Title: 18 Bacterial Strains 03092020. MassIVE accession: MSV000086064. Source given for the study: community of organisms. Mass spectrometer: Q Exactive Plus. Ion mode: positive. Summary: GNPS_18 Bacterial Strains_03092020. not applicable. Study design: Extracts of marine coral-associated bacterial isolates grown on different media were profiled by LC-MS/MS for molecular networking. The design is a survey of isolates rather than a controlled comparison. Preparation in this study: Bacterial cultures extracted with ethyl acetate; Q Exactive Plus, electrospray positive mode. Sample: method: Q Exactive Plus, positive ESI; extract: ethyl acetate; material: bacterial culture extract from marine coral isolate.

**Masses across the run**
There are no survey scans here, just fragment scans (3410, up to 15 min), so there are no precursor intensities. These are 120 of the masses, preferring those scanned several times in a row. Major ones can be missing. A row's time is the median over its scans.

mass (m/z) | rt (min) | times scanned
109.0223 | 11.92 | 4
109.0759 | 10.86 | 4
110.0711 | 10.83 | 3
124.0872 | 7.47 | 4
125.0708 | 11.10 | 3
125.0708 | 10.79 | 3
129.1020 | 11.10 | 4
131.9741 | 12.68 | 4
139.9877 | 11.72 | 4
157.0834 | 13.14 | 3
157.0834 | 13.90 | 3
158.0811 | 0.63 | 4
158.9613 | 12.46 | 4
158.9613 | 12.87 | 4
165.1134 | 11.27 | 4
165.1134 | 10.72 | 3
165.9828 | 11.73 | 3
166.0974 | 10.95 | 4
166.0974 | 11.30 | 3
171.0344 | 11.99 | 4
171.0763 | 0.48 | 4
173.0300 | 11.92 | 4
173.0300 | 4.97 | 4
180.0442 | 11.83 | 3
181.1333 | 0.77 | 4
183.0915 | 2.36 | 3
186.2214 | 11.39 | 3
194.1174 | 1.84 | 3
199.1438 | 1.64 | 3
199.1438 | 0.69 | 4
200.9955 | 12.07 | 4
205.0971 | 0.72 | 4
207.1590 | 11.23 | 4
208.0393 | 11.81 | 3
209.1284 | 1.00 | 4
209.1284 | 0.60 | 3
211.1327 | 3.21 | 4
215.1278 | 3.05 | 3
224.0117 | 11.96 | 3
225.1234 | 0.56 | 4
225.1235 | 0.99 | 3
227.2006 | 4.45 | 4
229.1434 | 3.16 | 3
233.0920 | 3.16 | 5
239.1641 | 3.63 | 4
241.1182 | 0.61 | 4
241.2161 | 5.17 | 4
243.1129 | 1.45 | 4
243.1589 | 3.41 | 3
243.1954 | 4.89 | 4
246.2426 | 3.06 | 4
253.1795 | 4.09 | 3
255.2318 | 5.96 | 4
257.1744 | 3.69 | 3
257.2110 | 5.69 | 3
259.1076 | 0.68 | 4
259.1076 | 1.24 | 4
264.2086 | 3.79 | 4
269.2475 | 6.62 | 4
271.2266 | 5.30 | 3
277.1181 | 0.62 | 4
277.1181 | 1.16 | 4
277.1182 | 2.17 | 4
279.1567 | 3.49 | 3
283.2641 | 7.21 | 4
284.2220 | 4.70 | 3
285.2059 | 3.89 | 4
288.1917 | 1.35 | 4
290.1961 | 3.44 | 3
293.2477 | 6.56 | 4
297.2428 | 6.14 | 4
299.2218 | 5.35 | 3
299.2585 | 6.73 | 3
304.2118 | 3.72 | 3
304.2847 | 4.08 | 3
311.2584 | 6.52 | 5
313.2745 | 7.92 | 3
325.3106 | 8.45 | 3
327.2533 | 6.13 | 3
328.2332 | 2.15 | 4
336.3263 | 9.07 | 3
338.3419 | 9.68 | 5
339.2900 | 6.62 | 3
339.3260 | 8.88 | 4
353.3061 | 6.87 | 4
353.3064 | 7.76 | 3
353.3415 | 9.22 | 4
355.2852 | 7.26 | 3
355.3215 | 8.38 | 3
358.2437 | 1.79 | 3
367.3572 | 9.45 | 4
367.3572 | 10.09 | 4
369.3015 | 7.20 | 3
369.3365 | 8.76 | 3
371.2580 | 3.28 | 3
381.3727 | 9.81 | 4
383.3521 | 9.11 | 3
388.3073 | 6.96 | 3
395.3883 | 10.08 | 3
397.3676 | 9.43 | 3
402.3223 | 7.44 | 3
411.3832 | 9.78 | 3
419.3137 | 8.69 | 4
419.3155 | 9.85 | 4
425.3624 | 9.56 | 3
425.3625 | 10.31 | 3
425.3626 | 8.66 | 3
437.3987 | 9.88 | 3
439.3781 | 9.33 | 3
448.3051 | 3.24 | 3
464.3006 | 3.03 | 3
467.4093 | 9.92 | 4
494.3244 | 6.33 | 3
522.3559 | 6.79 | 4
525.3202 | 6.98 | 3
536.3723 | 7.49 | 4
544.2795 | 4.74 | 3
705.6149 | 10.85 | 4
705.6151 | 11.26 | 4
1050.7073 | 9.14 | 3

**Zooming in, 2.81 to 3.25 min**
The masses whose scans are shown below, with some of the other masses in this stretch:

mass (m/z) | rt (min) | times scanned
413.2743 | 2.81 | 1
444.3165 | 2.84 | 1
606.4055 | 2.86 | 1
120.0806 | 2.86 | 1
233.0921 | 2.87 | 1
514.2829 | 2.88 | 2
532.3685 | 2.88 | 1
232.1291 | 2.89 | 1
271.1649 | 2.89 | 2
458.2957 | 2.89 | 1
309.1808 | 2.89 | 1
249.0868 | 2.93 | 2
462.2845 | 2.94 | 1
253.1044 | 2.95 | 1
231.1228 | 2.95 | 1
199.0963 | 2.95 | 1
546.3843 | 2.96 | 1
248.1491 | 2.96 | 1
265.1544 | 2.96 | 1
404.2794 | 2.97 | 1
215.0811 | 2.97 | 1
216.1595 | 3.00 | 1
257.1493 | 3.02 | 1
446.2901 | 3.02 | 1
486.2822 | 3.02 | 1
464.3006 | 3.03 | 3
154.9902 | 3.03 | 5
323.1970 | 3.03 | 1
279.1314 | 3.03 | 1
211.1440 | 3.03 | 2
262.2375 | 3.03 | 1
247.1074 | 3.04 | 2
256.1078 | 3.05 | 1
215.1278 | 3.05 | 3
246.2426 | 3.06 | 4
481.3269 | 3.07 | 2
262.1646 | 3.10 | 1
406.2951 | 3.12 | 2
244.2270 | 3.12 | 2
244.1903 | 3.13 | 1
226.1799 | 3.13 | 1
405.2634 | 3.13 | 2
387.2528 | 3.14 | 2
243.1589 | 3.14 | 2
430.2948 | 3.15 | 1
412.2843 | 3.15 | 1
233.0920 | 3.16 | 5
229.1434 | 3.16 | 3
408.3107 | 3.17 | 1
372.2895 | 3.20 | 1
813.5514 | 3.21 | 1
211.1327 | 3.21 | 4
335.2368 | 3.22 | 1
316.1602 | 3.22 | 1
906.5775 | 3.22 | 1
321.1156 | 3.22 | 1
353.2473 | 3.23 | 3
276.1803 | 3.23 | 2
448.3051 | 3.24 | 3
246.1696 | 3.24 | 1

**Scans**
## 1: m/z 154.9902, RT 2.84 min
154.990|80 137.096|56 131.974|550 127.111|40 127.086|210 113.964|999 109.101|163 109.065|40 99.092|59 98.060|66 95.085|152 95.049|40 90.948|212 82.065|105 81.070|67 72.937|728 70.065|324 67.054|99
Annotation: Likely iron adduct ion: FeC4H7N2O+. (p = 0.95)

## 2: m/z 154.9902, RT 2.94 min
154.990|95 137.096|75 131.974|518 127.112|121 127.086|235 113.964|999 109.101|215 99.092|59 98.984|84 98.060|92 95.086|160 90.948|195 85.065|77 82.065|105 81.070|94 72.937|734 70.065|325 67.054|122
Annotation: Likely iron adduct ion: FeC4H7N2O+. (p = 0.95)

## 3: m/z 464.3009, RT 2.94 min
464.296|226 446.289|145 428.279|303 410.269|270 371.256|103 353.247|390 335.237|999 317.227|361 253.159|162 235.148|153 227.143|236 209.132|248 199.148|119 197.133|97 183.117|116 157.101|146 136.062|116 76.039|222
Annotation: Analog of glycocholic acid (CC(CCC(O)=NCC(=O)O)C1CCC2C3C(O)CC4CC(O)CCC4(C)C3CC(O)C12C); mass difference -2.0157, -H2. 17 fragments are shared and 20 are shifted. Likely C26H41NO6, observed as [M+H]+. Suggests two fewer hydrogens (one more ring or double bond). Treat the relationship as a lead only.
Peaks: 76.039 = C2H6NO2+ | 157.101 = C12H13+ | 183.117 = C14H15+ | 197.133 = C15H17+ | 199.148 = C15H19+ | 209.132 = C16H17+ | 227.143 = C16H19O+ | 235.148 = C18H19+ | 253.159 = C18H21O+ | 317.227 = C24H29+ | 335.237 = C24H31O+ | 353.247 = C24H33O2+ | 410.269 = C26H36NO3+ loss of 3 H2O | 428.279 = C26H38NO4+ loss of 2 H2O | 446.289 = C26H40NO5+ loss of H2O | 464.296 = precursor

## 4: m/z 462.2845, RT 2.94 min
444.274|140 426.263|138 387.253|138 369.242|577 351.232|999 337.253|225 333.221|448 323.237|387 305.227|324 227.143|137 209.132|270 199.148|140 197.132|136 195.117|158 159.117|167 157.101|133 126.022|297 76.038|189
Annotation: Likely formula C26H39NO6 ([M+H]+, ion C26H40NO6+). (p = 0.89). Class: Steroids and steroid derivatives.
Possible structures for C26H39NO6 [M+H]+ (probability): CC(CCC(=O)NCC(=O)O)C1CCC2C3C(=O)CC4CC(O)CCC4(C)C3CC(=O)C12C (in silico), p=19% | something else, p=81%
Peaks: 157.101 = C12H13+ | 159.117 = C12H15+ | 195.117 = C15H15+ | 197.132 = C15H17+ | 199.148 = C15H19+ | 209.132 = C16H17+ | 227.143 = C16H19O+ | 305.227 = C23H29+ | 323.237 = C23H31O+ loss of C3H9NO5 | 333.221 = C24H29O+ | 337.253 = C24H33O+ loss of C2H7NO5 | 351.232 = C24H31O2+ | 369.242 = C24H33O3+ loss of C2H7NO3 | 387.253 = C24H35O4+ loss of C2H5NO2 | 426.263 = C26H36NO4+ loss of 2 H2O | 444.274 = C26H38NO5+ loss of H2O

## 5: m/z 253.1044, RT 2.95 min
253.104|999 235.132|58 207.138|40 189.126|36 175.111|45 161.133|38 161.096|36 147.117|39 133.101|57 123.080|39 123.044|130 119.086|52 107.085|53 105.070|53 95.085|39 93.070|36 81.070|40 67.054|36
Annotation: Likely formula C11H18O5 ([M+Na]+, ion C11H18NaO5+). This ion alone may not settle the call. (p = 0.92).
Peaks: 67.054 = C5H7+ loss of C6H11NaO5 | 81.070 = C6H9+ loss of C5H9NaO5 | 93.070 = C7H9+ loss of C4H9NaO5 | 95.085 = C7H11+ loss of C4H7NaO5 | 105.070 = C8H9+ | 107.085 = C8H11+ loss of C3H7NaO5 | 119.086 = C9H11+ | 123.044 = C7H7O2+ | 123.080 = C8H11O+ loss of C3H7NaO4 | 133.101 = C10H13+ | 161.096 = C11H13O+ | 253.104 = precursor

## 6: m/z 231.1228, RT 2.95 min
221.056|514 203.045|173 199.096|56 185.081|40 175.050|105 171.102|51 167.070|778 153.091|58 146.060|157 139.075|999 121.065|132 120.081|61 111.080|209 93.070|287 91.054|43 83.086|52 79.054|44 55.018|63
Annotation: Elutes with scan 5, and the two masses fit one molecule, C11H18O5, as [M+Na]+ there and [M+H]+ here. That would make the ion C11H19O5+.
Possible structures for C11H18O5 [M+H]+ (probability): dimethyl 4-oxononanedioate, COC(=O)CCCCC(=O)CCC(=O)OC, p=33% | dimethyl (2R,5R)-2,5-dimethyl-4-oxoheptanedioate, COC(=O)CC(C)C(=O)CC(C)C(=O)OC, p=5% | something else, p=62%
Peaks: 55.018 = C3H3O+ loss of C8H16O4 | 79.054 = C6H7+ loss of C5H12O5 | 83.086 = C6H11+ loss of C5H8O5 | 91.054 = C7H7+ | 93.070 = C7H9+ loss of C4H10O5 | 111.080 = C7H11O+ loss of C4H8O4 | 121.065 = C8H9O+ | 139.075 = C8H11O2+ loss of C3H8O3 | 153.091 = C9H13O2+ loss of C2H6O3 | 167.070 = C9H11O3+ | 171.102 = C9H15O3+ loss of C2H4O2 | 199.096 = C10H15O4+ loss of CH4O

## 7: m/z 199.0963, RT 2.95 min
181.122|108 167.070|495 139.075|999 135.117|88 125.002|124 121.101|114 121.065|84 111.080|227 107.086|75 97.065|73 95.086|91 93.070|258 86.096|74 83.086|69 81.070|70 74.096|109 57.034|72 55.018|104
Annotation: Likely formula C10H14O4 ([M+H]+, ion C10H15O4+). (p = 0.86).
Peaks: 55.018 = C3H3O+ loss of C7H12O3 | 57.034 = C3H5O+ loss of C7H10O3 | 81.070 = C6H9+ loss of C4H6O4 | 83.086 = C6H11+ loss of C4H4O4 | 93.070 = C7H9+ loss of C3H6O4 | 95.086 = C7H11+ loss of C3H4O4 | 97.065 = C6H9O+ loss of C4H6O3 | 107.086 = C8H11+ loss of C2H4O4 | 111.080 = C7H11O+ loss of C3H4O3 | 121.065 = C8H9O+ loss of C2H6O3 | 139.075 = C8H11O2+ loss of C2H4O2 | 167.070 = C9H11O3+ loss of CH4O

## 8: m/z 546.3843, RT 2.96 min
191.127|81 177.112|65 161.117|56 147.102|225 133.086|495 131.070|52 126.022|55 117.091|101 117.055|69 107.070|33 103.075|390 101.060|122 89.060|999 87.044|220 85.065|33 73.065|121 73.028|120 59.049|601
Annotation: Ion formula probably C25H56NO11+. (p = 0.61).
Possible structures for C25H52O11 [M+NH4]+ (probability): CCCCOCCOCCOCCOCCOCCOCCOCCOCCOCCOCCOC, p=24% | something else, p=76%
Peaks: 59.049 = C3H7O+ | 73.028 = C3H5O2+ | 73.065 = C4H9O+ | 87.044 = C4H7O2+ | 89.060 = C4H9O2+ | 101.060 = C5H9O2+ | 103.075 = C5H11O2+ | 117.055 = C5H9O3+ | 117.091 = C6H13O2+ | 131.070 = C6H11O3+ | 133.086 = C6H13O3+ | 147.102 = C7H15O3+ | 161.117 = C8H17O3+ | 177.112 = C8H17O4+ | 191.127 = C9H19O4+

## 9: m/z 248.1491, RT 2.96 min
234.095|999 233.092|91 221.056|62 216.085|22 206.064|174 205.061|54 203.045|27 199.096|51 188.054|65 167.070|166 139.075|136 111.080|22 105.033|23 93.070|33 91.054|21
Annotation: Appears at about the same time as scan 5, and together they fit one molecule, C11H18O5, as [M+Na]+ there and [M+NH4]+ here. The ion is then C11H22NO5+.

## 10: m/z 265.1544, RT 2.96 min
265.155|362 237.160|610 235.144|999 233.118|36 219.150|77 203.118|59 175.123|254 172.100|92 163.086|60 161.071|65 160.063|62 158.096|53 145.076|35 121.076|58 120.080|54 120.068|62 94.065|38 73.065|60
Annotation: Likely formula C14H20N2O3 ([M+H]+, ion C14H21N2O3+). (p = 0.73).
Peaks: 73.065 = C4H9O+ loss of C10H12N2O2 | 120.080 = C8H10N+ loss of C6H11NO3 | 121.076 = C7H9N2+ loss of C7H12O3 | 158.096 = C11H12N+ loss of C3H9NO3 | 161.071 = C9H9N2O+ loss of C5H12O2 | 163.086 = C9H11N2O+ loss of C5H10O2 | 175.123 = C11H15N2+ loss of C3H6O3 | 203.118 = C12H15N2O+ loss of C2H6O2 | 219.150 = C13H19N2O+ loss of CH2O2 | 235.144 = C13H19N2O2+ loss of CH2O | 237.160 = C13H21N2O2+ loss of CO | 265.155 = precursor

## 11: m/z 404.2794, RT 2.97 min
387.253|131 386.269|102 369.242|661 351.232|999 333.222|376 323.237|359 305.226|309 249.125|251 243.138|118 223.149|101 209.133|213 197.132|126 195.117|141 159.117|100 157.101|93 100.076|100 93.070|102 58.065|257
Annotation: Ion formula C24H38NO4+; adduct and structure open. (p = 1.00).
Peaks: 58.065 = C3H8N+ | 93.070 = C7H9+ | 100.076 = C5H10NO+ | 157.101 = C12H13+ | 159.117 = C12H15+ | 195.117 = C15H15+ | 197.132 = C15H17+ | 209.133 = C16H17+ | 243.138 = C16H19O2+ loss of C8H19NO2 | 305.226 = C23H29+ | 323.237 = C23H31O+ | 333.222 = C24H29O+ | 351.232 = C24H31O2+ loss of 2 H2O + NH3 | 369.242 = C24H33O3+ loss of H2O + NH3 | 386.269 = C24H36NO3+ loss of H2O | 387.253 = C24H35O4+ loss of NH3

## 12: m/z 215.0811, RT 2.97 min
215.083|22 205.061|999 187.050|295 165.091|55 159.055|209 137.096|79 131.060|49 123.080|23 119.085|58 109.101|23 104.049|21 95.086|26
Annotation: Best structure, with high confidence: nalidixic acid, CCn1cc(C(=O)O)c(=O)c2ccc(C)nc21 (C12H12N2O3, [M+H-H2O]+). Some main peaks are unassigned, so the spectrum may be mixed.

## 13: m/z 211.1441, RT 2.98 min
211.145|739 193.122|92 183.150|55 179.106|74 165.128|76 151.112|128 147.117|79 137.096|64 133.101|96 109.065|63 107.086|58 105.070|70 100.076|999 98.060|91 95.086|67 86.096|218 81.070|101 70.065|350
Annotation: Tentatively Cyclo(proline-leucine), CC(C)CC1NC(=O)C2CCCN2C1=O or a related isomer (C11H18N2O2, [M+H]+). (p = 0.60).
Possible structures for C11H18N2O2 [M+H]+ (probability): Cyclo(proline-leucine), CC(C)CC1NC(=O)C2CCCN2C1=O, p=18% | something else, p=82%
Peaks: 70.065 = C4H8N+ loss of C7H11NO2 | 81.070 = C6H9+ loss of C5H10N2O2 | 86.096 = C5H12N+ loss of C6H7NO2 | 95.086 = C7H11+ loss of C4H8N2O2 | 98.060 = C5H8NO+ loss of C6H11NO | 100.076 = C5H10NO+ loss of C6H9NO | 105.070 = C8H9+ loss of C3H10N2O2 | 107.086 = C8H11+ loss of C3H8N2O2 | 109.065 = C7H9O+ loss of C4H10N2O | 133.101 = C10H13+ loss of CH6N2O2 | 137.096 = C9H13O+ loss of C2H6N2O | 151.112 = C10H15O+ loss of CH4N2O | 211.145 = precursor

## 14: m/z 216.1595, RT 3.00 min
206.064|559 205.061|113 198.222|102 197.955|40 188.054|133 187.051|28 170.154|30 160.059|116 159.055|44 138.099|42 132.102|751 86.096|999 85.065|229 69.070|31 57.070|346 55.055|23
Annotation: Likely formula C11H21NO3 ([M+H]+, ion C11H22NO3+). (p = 0.94). Class: Carboxylic acids and derivatives.
Peaks: 57.070 = C4H9+ loss of C7H13NO3 | 85.065 = C5H9O+ loss of C6H13NO2 | 86.096 = C5H12N+ loss of C6H10O3 | 132.102 = C6H14NO2+ loss of C5H8O

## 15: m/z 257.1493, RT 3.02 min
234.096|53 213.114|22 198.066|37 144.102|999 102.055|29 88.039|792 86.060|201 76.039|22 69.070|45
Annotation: Ion formula probably C12H21N2O4+. (p = 0.51).
Peaks: 69.070 = C5H9+ loss of C7H12N2O4 | 86.060 = C4H8NO+ loss of C8H13NO3 | 88.039 = C3H6NO2+ loss of C9H15NO2 | 144.102 = C7H14NO2+ loss of C5H7NO2

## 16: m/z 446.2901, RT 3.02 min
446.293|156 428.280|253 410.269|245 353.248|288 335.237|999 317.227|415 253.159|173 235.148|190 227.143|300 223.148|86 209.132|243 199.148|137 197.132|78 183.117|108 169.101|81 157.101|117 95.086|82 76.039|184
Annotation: Elutes with scan 3, and together they fit one molecule, C26H41NO6, as [M+H]+ there and [M+H-H2O]+ here. That would make the ion C26H40NO5+.
Peaks: 76.039 = C2H6NO2+ | 95.086 = C7H11+ | 157.101 = C12H13+ | 169.101 = C13H13+ | 183.117 = C14H15+ | 197.132 = C15H17+ | 199.148 = C15H19+ | 209.132 = C16H17+ | 223.148 = C17H19+ | 227.143 = C16H19O+ | 235.148 = C18H19+ | 317.227 = C24H29+ | 335.237 = C24H31O+ | 353.248 = C24H33O2+ loss of C2H7NO3 | 410.269 = C26H36NO3+ loss of 2 H2O | 428.280 = C26H38NO4+ loss of H2O | 446.293 = precursor

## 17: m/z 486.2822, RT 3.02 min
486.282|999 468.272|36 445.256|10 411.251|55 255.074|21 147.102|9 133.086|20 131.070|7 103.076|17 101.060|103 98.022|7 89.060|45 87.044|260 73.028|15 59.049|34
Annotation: Elutes with scan 3, and together they fit one molecule, C26H41NO6, as [M+H]+ there and [M+Na]+ here. So this ion is probably C26H41NNaO6+.
Peaks: 59.049 = C3H7O+ | 73.028 = C3H5O2+ | 87.044 = C4H7O2+ | 101.060 = C5H9O2+ | 103.076 = C5H11O2+ | 411.251 = C24H36NaO4+ loss of C2H5NO2 | 468.272 = C26H39NNaO5+ loss of H2O | 486.282 = precursor

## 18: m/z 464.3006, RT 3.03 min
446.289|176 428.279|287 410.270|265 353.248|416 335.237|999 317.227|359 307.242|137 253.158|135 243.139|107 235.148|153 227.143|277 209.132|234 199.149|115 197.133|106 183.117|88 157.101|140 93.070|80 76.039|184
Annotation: Level 3: related to the [M+H]+ ion of glycocholic acid, CC(CCC(O)=NCC(=O)O)C1CCC2C3C(O)CC4CC(O)CCC4(C)C3CC(O)C12C, with -H2 (-2.0157 Da). 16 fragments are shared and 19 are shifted. Formula C26H41NO6, [M+H]+. Most simply two fewer hydrogens (one more ring or double bond), position undetermined. The scaffold is a hypothesis.
Peaks: 76.039 = C2H6NO2+ | 157.101 = C12H13+ | 183.117 = C14H15+ | 197.133 = C15H17+ | 199.149 = C15H19+ | 209.132 = C16H17+ | 227.143 = C16H19O+ | 235.148 = C18H19+ | 253.158 = C18H21O+ | 307.242 = C23H31+ | 317.227 = C24H29+ | 335.237 = C24H31O+ | 353.248 = C24H33O2+ | 410.270 = C26H36NO3+ loss of 3 H2O | 428.279 = C26H38NO4+ loss of 2 H2O | 446.289 = C26H40NO5+ loss of H2O

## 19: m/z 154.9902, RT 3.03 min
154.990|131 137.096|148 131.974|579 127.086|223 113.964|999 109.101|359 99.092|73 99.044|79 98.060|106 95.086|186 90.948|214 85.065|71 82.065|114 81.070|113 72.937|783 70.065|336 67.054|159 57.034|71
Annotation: Likely inorganic or metal-containing ion. (p = 0.80)

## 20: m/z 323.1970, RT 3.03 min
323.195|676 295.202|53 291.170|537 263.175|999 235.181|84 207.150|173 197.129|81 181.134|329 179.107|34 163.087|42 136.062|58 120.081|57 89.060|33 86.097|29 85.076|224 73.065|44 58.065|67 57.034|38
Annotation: Ion formula probably C17H27N2O4+. (p = 0.53).
Peaks: 58.065 = C3H8N+ | 73.065 = C4H9O+ | 85.076 = C4H9N2+ | 120.081 = C8H10N+ | 163.087 = C9H11N2O+ loss of C8H16O3 | 181.134 = C10H17N2O+ loss of C7H10O3 | 197.129 = C10H17N2O2+ loss of C7H10O2 | 207.150 = C12H19N2O+ loss of C5H8O3 | 235.181 = C14H23N2O+ loss of C3H4O3 | 263.175 = C15H23N2O2+ loss of C2H4O2 | 291.170 = C16H23N2O3+ loss of CH4O | 295.202 = C16H27N2O3+ loss of CO | 323.195 = precursor

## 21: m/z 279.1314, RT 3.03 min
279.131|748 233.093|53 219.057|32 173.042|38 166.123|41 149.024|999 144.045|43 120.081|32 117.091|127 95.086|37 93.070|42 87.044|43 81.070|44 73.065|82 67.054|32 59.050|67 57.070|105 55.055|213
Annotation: Ion formula probably C12H20N2NaO4+. This ion alone may not settle the call. (p = 0.85).
Peaks: 55.055 = C4H7+ | 57.070 = C4H9+ | 59.050 = C3H7O+ | 73.065 = C4H9O+ | 81.070 = C6H9+ loss of C6H11N2NaO4 | 87.044 = C4H7O2+ loss of C8H13N2NaO2 | 93.070 = C7H9+ loss of C5H11N2NaO4 | 117.091 = C6H13O2+ loss of C6H7N2NaO2 | 144.045 = C9H6NO+ | 149.024 = C8H5O3+ | 166.123 = C10H16NO+ loss of C2H4NNaO3 | 279.131 = precursor

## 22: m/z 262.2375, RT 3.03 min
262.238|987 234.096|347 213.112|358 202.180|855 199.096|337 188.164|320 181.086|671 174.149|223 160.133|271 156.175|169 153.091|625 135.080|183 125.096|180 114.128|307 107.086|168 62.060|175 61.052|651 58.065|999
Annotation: Ion formula probably C14H32NO3+. (p = 0.66).
Possible structures for C14H28O3 [M+NH4]+ (probability): 2-hydroxymyristate, CCCCCCCCCCCCC(O)C(=O)O, p=10% | methyl 13-hydroxytridecanoate, COC(=O)CCCCCCCCCCCCO, p=3% | something else, p=87%
Peaks: 58.065 = C3H8N+ | 62.060 = C2H8NO+ | 107.086 = C8H11+ | 114.128 = C7H16N+ loss of C7H16O3 | 125.096 = C8H13O+ | 156.175 = C10H22N+ loss of C4H10O3 | 160.133 = C8H18NO2+ loss of C6H14O | 174.149 = C9H20NO2+ loss of C5H12O | 188.164 = C10H22NO2+ loss of C4H10O | 202.180 = C11H24NO2+ loss of C3H8O | 262.238 = precursor

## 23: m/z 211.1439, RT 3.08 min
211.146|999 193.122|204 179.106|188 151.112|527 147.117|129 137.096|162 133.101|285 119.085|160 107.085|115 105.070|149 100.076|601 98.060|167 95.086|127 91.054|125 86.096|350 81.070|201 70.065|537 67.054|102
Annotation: Small ions: 147.117 C11H15+, 133.101 C10H13+, 119.085 C9H11+, 107.085 C8H11+, 105.070 C8H9+, 95.086 C7H11+, 91.054 C7H7+, 86.096 C5H12N+, 81.070 C6H9+, 70.065 C4H8N+, 67.054 C5H7+. Commonly read as 91.054 (benzyl or tropylium), 86.096 (leucine or isoleucine immonium), 70.065 (proline immonium), though other structures fit. Candidate ion formulas, none certain: C11H19N2O2+, score 0.49. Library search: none.

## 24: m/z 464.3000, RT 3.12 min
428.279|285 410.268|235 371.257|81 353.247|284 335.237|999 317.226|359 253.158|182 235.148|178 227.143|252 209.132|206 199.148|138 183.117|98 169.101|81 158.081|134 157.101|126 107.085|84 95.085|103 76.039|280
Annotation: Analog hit: glycocholic acid | CC(CCC(O)=NCC(=O)O)C1CCC2C3C(O)CC4CC(O)CCC4(C)C3CC(O)C12C | [M+H]+ | delta -2.0157 | -H2. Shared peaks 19, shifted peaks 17. That gives C26H41NO6 ([M+H]+). Likely change: two fewer hydrogens (one more ring or double bond). The scaffold is a hypothesis.
Peaks: 76.039 = C2H6NO2+ | 107.085 = C8H11+ | 157.101 = C12H13+ | 158.081 = C7H12NO3+ | 169.101 = C13H13+ | 183.117 = C14H15+ | 199.148 = C15H19+ | 209.132 = C16H17+ | 227.143 = C16H19O+ | 235.148 = C18H19+ | 253.158 = C18H21O+ | 317.226 = C24H29+ | 335.237 = C24H31O+ | 353.247 = C24H33O2+ | 410.268 = C26H36NO3+ loss of 3 H2O | 428.279 = C26H38NO4+ loss of 2 H2O

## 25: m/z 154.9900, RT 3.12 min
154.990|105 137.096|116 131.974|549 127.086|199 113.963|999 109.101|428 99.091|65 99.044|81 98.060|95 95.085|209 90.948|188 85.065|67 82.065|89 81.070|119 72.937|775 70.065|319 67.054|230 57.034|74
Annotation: Likely iron adduct ion: FeC4H7N2O+. (p = 0.95)

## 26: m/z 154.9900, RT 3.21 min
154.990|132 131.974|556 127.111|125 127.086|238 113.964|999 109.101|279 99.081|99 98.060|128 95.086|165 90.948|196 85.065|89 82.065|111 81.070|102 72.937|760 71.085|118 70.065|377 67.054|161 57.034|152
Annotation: Likely iron adduct ion: FeC4H7N2O+. (p = 0.95)

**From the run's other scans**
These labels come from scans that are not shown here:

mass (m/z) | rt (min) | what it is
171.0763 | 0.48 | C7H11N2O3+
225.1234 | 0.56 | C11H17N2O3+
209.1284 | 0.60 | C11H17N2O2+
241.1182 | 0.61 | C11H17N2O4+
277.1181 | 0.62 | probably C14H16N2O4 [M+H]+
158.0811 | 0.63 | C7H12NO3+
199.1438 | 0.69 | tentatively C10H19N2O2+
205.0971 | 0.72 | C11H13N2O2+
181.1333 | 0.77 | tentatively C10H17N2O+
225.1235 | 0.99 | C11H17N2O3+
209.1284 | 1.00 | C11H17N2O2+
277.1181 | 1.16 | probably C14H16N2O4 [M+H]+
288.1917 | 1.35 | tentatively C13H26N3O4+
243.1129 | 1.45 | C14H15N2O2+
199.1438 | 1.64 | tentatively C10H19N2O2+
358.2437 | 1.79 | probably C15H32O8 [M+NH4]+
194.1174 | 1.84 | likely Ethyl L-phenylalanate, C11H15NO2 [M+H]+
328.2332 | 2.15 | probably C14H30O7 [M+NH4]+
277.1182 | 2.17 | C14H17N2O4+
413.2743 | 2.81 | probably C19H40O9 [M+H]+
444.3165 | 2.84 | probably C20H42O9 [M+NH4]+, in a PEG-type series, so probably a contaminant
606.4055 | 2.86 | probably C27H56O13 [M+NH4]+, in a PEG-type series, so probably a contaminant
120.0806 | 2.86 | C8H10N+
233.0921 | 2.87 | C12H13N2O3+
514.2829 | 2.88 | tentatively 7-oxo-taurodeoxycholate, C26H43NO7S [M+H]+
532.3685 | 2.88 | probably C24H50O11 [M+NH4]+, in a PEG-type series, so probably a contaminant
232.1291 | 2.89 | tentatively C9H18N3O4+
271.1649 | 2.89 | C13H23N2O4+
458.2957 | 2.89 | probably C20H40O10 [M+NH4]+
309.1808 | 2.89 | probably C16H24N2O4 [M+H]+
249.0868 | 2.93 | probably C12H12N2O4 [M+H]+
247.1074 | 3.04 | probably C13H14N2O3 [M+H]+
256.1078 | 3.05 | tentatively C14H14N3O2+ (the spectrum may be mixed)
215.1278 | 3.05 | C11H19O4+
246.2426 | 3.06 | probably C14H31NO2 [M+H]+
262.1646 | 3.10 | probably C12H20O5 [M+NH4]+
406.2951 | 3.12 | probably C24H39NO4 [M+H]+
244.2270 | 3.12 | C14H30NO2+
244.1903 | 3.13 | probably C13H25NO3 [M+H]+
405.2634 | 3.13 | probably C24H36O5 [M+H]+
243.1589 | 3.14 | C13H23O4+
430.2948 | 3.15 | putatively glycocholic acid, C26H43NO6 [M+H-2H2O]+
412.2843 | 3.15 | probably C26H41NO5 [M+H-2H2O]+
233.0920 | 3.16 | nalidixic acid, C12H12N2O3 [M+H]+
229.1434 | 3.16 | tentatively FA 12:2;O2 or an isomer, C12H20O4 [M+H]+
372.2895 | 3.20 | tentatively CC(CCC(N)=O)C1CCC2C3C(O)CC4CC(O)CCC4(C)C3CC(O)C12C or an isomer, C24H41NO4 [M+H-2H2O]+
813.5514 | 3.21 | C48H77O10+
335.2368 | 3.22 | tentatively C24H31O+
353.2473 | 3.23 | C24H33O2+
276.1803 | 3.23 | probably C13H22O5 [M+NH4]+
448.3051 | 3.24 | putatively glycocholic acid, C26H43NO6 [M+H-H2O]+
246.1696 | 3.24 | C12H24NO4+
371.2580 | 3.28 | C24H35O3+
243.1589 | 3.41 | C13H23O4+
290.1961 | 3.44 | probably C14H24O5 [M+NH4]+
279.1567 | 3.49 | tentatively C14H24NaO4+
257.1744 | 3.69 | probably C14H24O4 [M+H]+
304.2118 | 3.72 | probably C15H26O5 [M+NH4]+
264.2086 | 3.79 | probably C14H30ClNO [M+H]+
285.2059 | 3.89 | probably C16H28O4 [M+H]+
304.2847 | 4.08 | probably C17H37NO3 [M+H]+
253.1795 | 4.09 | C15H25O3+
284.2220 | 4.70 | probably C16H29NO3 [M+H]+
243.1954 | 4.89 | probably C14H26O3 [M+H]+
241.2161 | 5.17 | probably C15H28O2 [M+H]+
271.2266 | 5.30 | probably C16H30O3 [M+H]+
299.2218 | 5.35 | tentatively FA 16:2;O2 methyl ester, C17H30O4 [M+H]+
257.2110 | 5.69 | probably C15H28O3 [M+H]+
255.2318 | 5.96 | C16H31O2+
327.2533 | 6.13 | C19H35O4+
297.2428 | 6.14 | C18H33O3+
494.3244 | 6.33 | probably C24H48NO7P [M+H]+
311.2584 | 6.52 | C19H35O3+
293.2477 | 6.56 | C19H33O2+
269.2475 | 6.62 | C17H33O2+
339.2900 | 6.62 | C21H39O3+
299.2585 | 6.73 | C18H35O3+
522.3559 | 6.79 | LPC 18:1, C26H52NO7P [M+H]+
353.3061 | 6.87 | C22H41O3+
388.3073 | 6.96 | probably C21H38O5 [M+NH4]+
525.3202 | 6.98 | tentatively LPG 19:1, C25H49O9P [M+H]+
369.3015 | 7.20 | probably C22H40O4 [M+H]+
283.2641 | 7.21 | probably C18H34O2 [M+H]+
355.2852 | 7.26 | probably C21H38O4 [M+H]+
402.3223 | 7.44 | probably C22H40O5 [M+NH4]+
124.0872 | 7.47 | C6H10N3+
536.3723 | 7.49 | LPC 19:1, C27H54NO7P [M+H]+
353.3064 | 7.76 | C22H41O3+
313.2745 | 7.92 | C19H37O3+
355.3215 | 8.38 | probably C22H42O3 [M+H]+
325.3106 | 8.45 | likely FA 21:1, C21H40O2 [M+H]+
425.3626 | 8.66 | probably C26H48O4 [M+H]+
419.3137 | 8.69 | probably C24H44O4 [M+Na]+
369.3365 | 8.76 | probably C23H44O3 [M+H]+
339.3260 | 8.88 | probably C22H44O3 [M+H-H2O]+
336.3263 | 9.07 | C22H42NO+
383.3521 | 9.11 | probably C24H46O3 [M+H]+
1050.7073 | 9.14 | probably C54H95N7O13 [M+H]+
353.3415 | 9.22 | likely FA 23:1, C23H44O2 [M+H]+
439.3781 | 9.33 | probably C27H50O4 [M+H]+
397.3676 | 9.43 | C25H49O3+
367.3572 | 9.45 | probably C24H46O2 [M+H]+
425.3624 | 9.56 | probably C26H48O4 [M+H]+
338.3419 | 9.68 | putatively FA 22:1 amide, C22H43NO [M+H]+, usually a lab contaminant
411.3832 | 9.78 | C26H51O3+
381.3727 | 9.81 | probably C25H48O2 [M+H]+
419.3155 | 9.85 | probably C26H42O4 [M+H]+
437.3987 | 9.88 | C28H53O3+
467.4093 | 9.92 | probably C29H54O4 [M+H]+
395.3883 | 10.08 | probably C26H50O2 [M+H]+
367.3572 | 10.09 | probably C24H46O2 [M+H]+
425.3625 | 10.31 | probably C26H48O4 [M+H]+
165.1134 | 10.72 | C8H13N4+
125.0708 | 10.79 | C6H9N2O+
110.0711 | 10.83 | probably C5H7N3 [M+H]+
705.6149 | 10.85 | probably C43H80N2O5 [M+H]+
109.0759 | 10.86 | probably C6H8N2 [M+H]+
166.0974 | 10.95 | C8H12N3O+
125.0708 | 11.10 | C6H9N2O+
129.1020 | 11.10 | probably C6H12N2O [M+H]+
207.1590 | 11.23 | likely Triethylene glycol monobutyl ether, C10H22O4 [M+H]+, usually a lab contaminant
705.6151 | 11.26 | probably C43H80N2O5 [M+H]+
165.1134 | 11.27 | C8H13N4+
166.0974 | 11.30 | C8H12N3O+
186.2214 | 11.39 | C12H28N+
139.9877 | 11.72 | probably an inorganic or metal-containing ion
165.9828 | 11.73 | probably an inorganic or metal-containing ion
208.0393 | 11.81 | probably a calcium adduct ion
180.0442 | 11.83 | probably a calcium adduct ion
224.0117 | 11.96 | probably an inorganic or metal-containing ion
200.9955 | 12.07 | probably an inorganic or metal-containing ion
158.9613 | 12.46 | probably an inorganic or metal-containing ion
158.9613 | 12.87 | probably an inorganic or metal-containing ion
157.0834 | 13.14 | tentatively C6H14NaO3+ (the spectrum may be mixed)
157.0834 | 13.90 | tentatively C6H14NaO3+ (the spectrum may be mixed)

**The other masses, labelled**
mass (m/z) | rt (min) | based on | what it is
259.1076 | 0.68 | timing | probably [M+H-H2O]+ of the molecule that gives 277.1181 (C14H16N2O4)
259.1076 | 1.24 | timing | probably [M+H-H2O]+ of the molecule that gives 277.1181 (C14H16N2O4)
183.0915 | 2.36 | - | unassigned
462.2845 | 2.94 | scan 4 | probably C26H39NO6 [M+H]+
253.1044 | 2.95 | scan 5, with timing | probably [M+Na]+ of the molecule that gives 231.1228 (C11H18O5)
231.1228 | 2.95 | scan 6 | probably C11H18O5 [M+H]+
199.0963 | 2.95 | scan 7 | probably C10H14O4 [M+H]+
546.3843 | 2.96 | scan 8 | tentatively C25H56NO11+
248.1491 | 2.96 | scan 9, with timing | probably [M+NH4]+ of the molecule that gives 231.1228 (C11H18O5)
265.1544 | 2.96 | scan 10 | probably C14H20N2O3 [M+H]+
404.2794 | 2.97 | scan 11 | C24H38NO4+
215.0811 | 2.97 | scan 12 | likely nalidixic acid, C12H12N2O3 [M+H-H2O]+ (the spectrum may be mixed)
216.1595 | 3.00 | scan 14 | probably C11H21NO3 [M+H]+
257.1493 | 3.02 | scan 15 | tentatively C12H21N2O4+
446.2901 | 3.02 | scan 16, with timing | probably [M+H-H2O]+ of the molecule that gives 464.3006 (C26H41NO6)
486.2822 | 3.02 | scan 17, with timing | probably [M+Na]+ of the molecule that gives 464.3006 (C26H41NO6)
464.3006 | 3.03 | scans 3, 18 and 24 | probably C26H41NO6 [M+H]+
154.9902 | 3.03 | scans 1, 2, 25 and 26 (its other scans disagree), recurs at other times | probably an iron adduct ion (perhaps background, or a peak's tail)
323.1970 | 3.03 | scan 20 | tentatively C17H27N2O4+
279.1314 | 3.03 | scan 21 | tentatively C12H20N2NaO4+
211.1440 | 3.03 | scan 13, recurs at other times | tentatively Cyclo(proline-leucine) or an isomer, C11H18N2O2 [M+H]+ (perhaps background, or a peak's tail)
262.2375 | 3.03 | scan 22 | tentatively C14H32NO3+
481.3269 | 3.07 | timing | probably [M+NH4]+ of the molecule that gives 464.3006 (C26H41NO6)
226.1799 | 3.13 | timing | probably [M+H-H2O]+ of the molecule that gives 244.1903 (C13H25NO3)
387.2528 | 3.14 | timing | probably [M+H-H2O]+ of the molecule that gives 405.2634 (C24H36O5)
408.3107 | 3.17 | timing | probably [M+H]+ of the molecule that gives 372.2895 (C24H41NO4)
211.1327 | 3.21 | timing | probably [M+H-H2O]+ of the molecule that gives 229.1434 (tentatively FA 12:2;O2 or an isomer)
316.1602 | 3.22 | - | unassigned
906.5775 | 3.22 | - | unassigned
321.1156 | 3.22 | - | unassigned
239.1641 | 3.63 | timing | probably [M+H-H2O]+ of the molecule that gives 257.1744 (C14H24O4)
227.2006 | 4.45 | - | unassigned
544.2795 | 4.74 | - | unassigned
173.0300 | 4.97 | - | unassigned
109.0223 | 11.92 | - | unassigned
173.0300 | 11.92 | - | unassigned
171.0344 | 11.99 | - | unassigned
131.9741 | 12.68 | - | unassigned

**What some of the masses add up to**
- At 0.62 min, 2 masses probably come from one molecule, C14H16N2O4: 277.1181 [M+H]+ and 259.1076 [M+H-H2O]+.
- At 1.16 min, 2 masses probably come from one molecule, C14H16N2O4: 277.1181 [M+H]+ and 259.1076 [M+H-H2O]+.
- At 2.95 min, 3 masses probably come from one molecule, C11H18O5: 231.1228 [M+H]+, 253.1044 [M+Na]+ and 248.1491 [M+NH4]+.
- At 3.03 min, 4 masses probably come from one molecule, C26H41NO6: 464.3006 [M+H]+, 486.2822 [M+Na]+, 481.3269 [M+NH4]+ and 446.2901 [M+H-H2O]+.
- At 3.13 min, 2 masses probably come from one molecule, C13H25NO3: 244.1903 [M+H]+ and 226.1799 [M+H-H2O]+.
- At 3.13 min, 2 masses probably come from one molecule, C24H36O5: 405.2634 [M+H]+ and 387.2528 [M+H-H2O]+.
- At 3.16 min, 2 masses probably come from one molecule, tentatively FA 12:2;O2 or an isomer (C12H20O4): 229.1434 [M+H]+ and 211.1327 [M+H-H2O]+.
- At 3.20 min, 2 masses probably come from one molecule, tentatively CC(CCC(N)=O)C1CCC2C3C(O)CC4CC(O)CCC4(C)C3CC(O)C12C or an isomer (C24H41NO4): 372.2895 [M+H-2H2O]+ and 408.3107 [M+H]+.
- At 3.69 min, 2 masses probably come from one molecule, C14H24O4: 257.1744 [M+H]+ and 239.1641 [M+H-H2O]+.